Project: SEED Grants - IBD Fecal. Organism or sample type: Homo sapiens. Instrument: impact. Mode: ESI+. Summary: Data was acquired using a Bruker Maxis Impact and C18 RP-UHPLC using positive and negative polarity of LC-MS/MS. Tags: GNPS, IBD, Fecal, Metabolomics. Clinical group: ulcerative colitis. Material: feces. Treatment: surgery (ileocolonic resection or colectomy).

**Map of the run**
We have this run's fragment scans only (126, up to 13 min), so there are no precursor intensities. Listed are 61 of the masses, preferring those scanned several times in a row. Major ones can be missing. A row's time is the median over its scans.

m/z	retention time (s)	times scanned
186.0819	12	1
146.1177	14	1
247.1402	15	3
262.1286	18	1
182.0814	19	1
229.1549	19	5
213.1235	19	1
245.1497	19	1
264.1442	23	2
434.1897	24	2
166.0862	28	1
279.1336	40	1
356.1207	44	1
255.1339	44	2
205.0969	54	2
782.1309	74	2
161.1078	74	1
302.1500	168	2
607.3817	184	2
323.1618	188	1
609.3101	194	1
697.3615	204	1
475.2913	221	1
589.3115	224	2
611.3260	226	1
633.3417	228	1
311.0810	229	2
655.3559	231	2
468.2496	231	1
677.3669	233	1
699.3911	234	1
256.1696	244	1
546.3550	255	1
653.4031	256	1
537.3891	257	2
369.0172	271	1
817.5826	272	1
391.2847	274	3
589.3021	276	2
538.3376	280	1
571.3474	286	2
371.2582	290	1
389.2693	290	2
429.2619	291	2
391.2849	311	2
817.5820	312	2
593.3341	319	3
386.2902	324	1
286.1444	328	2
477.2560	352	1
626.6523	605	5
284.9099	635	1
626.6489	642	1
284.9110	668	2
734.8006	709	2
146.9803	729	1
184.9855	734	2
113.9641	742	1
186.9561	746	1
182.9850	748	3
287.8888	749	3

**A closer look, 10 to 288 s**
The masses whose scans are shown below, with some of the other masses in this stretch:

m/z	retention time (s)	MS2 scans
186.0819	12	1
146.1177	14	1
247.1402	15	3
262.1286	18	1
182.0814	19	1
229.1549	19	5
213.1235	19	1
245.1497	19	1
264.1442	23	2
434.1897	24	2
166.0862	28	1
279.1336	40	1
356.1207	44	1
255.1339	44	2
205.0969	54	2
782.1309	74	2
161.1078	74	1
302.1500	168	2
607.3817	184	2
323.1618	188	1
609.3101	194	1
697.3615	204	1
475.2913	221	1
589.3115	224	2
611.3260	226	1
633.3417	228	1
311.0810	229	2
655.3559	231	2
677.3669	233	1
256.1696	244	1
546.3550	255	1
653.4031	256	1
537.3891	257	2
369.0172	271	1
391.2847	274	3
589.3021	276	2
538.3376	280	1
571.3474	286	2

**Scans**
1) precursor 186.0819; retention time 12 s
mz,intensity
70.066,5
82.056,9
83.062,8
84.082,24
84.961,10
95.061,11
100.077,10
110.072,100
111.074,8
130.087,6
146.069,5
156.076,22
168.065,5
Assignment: By mass alone: 95.061 C5H7N2+, 70.066 C4H8N+.

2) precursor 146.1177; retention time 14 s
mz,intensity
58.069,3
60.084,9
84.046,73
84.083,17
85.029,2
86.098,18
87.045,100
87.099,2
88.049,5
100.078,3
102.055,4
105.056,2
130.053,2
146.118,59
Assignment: Mass differences fit C3H9N to 87.045. Composition C7H16NO2+; not identified further. This scan alone may not settle the call.

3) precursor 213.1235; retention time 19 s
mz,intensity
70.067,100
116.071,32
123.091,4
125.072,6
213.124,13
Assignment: Composition C10H17N2O3+; not identified further. This scan alone may not settle the call. Some main peaks are unassigned, so the spectrum may be mixed.

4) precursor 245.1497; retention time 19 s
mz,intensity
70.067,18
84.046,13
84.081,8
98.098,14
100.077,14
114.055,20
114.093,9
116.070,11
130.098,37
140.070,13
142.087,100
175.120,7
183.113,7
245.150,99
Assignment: Likely formula C11H21N2O4 ([M]+, ion C11H21N2O4+). (p = 0.86). Class: Carboxylic acids and derivatives. This scan alone may not settle the call.
Ranked candidates for C11H21N2O4 [M]+:
16% C[N+](C)(C)C(CO)C(=O)N1CCCC1C(=O)O (in silico)
84% not listed

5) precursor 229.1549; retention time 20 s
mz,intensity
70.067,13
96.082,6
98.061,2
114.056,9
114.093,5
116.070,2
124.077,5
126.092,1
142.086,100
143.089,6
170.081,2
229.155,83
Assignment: Tentatively Tmap, CC(C(=O)N1CCCC1C(=O)[O-])[N+](C)(C)C (C11H21N2O3, [M]+). (p = 0.65). Class: Carboxylic acids and derivatives. This scan alone may not settle the call.
Ranked candidates for C11H20N2O3 [M]+:
65% Tmap, CC(C(=O)N1CCCC1C(=O)[O-])[N+](C)(C)C
35% not listed

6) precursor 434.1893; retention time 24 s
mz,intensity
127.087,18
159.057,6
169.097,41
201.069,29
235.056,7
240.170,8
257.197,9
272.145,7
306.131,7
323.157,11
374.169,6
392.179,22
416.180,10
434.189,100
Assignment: Mass differences fit H2O to 416.180, C2H2O to 392.179, C2H4O2 to 374.169. Assigned ions: 392.179 C15H30N5O3S2+, 169.097 C8H13N2O2+, 127.087 C6H11N2O+. Likely formula C17H31N5O4S2 ([M+H]+, ion C17H32N5O4S2+). (p = 0.83)

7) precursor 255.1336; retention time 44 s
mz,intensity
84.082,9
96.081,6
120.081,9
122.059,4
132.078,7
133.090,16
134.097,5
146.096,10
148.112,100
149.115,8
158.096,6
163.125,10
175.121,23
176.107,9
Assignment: By mass alone: 148.112 C10H14N+, 134.097 C9H12N+, 120.081 C8H10N+, 96.081 C6H10N+. Tentative formulas, best first: C12H19N2O4+, score 0.15.

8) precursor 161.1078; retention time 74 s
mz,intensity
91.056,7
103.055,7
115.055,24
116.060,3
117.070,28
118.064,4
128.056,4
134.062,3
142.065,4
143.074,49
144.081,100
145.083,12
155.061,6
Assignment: Mass differences fit NH3 to 144.081. Fragment formulas: 144.081 C10H10N+, 117.070 C9H9+, 115.055 C9H7+. [M+H]+ of C10H12N2, probably Tryptamine, NCCc1c[nH]c2ccccc12. (p = 0.83). Class: Indoles and derivatives.
Ranked candidates for C10H12N2 [M+H]+:
83% Tryptamine, NCCc1c[nH]c2ccccc12
17% not listed

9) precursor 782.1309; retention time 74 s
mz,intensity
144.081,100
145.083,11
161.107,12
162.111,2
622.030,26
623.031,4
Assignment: By mass alone: 161.107 C10H13N2+, 144.081 C10H10N+.

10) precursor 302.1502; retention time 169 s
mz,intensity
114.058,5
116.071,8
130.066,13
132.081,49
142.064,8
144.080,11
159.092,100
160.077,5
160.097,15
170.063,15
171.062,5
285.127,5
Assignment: Likely trp-pro, NC(Cc1c[nH]c2ccccc12)C(=O)N1CCCC1C(=O)O or a close isomer (C16H19N3O3, [M+H]+). (p = 0.85) Class: Carboxylic acids and derivatives.

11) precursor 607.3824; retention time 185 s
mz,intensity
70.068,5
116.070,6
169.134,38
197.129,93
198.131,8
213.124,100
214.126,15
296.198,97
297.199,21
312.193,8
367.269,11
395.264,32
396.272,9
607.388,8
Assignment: [M+H]+ of C30H50N6O7; a weak lead is CC(C)C(NC(=O)C1CCCN1)C(=O)NC(C(=O)NC(C(=O)N1CCCC1C(=O)N1CCCC1C(=O)O)C(C)C)C(C)C or something close to it. (p = 0.65)

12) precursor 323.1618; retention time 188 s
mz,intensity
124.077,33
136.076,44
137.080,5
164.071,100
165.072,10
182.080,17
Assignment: Ion formula probably C16H23N2O5+. (p = 0.51)

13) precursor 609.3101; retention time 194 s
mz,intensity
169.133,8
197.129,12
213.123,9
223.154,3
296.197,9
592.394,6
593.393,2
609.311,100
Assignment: Composition C26H50NaO14+; not identified further. Another ion of the same compound would help confirm this.

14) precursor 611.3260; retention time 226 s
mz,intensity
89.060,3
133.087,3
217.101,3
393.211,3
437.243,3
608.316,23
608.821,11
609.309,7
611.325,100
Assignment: Ion formula probably C33H45N4O7+. What was isolated is the M+2 isotope of that ion.

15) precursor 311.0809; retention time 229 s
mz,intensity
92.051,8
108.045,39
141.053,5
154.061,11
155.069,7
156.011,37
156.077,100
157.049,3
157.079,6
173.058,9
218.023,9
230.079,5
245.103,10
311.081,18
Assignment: Assigned product ions: 156.077 C6H10N3O2+, 156.011 C6H6NO2S+, 108.045 C6H6NO+. [M+H]+ of C12H14N4O4S, probably Sulfadimethoxine, COc1cc(NS(=O)(=O)c2ccc(N)cc2)nc(OC)n1. (p = 0.79). Class: Benzene and substituted derivatives.
Ranked candidates for C12H14N4O4S [M+H]+:
79% Sulfadimethoxine, COc1cc(NS(=O)(=O)c2ccc(N)cc2)nc(OC)n1
9% sulphamoprine, COc1cc(OC)nc(NS(=O)(=O)c2ccc(N)cc2)n1
5% Sulfadoxine, COc1ncnc(NS(=O)(=O)c2ccc(N)cc2)c1OC
7% not listed

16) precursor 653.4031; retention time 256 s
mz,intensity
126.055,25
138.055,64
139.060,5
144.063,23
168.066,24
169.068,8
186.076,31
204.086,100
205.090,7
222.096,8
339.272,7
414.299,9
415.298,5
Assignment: [M+H]+ of C34H56N2O10; a weak lead is CC(=O)NC1C(OC2CCC3(C)C(C2)CC(O)C2C3CCC3(C)C(C(C)CCC(=O)NCC(=O)O)CCC23)OC(CO)C(O)C1O or something close to it. (p = 0.50) Class: Steroids and steroid derivatives.

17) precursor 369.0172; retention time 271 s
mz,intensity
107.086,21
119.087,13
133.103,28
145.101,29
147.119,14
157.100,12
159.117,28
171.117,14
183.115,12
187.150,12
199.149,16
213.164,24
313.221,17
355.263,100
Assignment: By mass alone: 159.117 C12H15+, 145.101 C11H13+, 107.086 C8H11+.

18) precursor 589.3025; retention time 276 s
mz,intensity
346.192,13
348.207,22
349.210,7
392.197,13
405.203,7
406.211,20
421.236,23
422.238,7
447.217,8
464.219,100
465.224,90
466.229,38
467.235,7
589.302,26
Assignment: Likely formula C33H40N4O6 ([M+H]+, ion C33H41N4O6+). (p = 0.87). Class: Tetrapyrroles and derivatives.
Ranked candidates for C33H40N4O6 [M+H]+:
13% CC=C1C(=CC2=NC(=Cc3[nH]c(CC4NC(=O)C(CC)=C4C)c(C)c3CCC(=O)O)C(CCC(=O)O)=C2C)NC(=O)C1C (in silico)
87% not listed

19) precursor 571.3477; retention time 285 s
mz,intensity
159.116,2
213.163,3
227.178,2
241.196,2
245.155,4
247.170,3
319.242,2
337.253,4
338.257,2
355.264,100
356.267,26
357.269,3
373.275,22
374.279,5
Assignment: Composition C30H51O10+; not identified further. Some main peaks are unassigned, so the spectrum may be mixed.

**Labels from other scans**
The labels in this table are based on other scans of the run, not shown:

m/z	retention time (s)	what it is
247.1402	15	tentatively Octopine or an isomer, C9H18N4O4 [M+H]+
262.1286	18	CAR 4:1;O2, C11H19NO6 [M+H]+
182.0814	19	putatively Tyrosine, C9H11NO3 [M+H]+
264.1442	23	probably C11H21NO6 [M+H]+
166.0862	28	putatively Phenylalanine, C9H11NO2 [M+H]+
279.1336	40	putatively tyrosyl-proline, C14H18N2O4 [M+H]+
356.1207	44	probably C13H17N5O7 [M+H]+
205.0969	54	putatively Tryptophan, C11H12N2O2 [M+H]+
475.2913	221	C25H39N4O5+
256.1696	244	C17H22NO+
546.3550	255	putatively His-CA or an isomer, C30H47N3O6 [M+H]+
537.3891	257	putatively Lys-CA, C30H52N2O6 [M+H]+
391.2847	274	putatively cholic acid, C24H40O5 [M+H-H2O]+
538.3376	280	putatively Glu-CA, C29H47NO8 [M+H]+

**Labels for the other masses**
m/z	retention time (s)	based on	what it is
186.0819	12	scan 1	unlabelled
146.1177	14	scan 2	probably C7H16NO2+
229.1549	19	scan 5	tentatively Tmap, C11H21N2O3 [M]+
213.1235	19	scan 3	probably C10H17N2O3+ (the spectrum may be mixed)
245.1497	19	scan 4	probably C11H21N2O4 [M]+
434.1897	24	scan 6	probably C17H31N5O4S2 [M+H]+
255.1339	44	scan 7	unlabelled
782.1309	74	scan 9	unlabelled
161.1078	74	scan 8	likely Tryptamine, C10H12N2 [M+H]+
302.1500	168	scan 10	likely trp-pro or an isomer, C16H19N3O3 [M+H]+
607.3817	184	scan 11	tentatively CC(C)C(NC(=O)C1CCCN1)C(=O)NC(C(=O)NC(C(=O)N1CCCC1C(=O)N1CCCC1C(=O)O)C(C)C)C(C)C or an isomer, C30H50N6O7 [M+H]+
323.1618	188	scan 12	tentatively C16H23N2O5+
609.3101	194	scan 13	probably C26H50NaO14+
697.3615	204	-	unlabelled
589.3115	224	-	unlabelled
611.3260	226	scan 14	perhaps an isotope peak of C33H45N4O7+
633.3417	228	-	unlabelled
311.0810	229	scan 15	likely Sulfadimethoxine, C12H14N4O4S [M+H]+, often an added standard
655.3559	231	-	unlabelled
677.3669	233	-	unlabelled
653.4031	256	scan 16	tentatively CC(=O)NC1C(OC2CCC3(C)C(C2)CC(O)C2C3CCC3(C)C(C(C)CCC(=O)NCC(=O)O)CCC23)OC(CO)C(O)C1O or an isomer, C34H56N2O10 [M+H]+
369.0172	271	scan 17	unlabelled
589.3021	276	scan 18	probably C33H40N4O6 [M+H]+
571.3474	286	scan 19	probably C30H51O10+ (the spectrum may be mixed)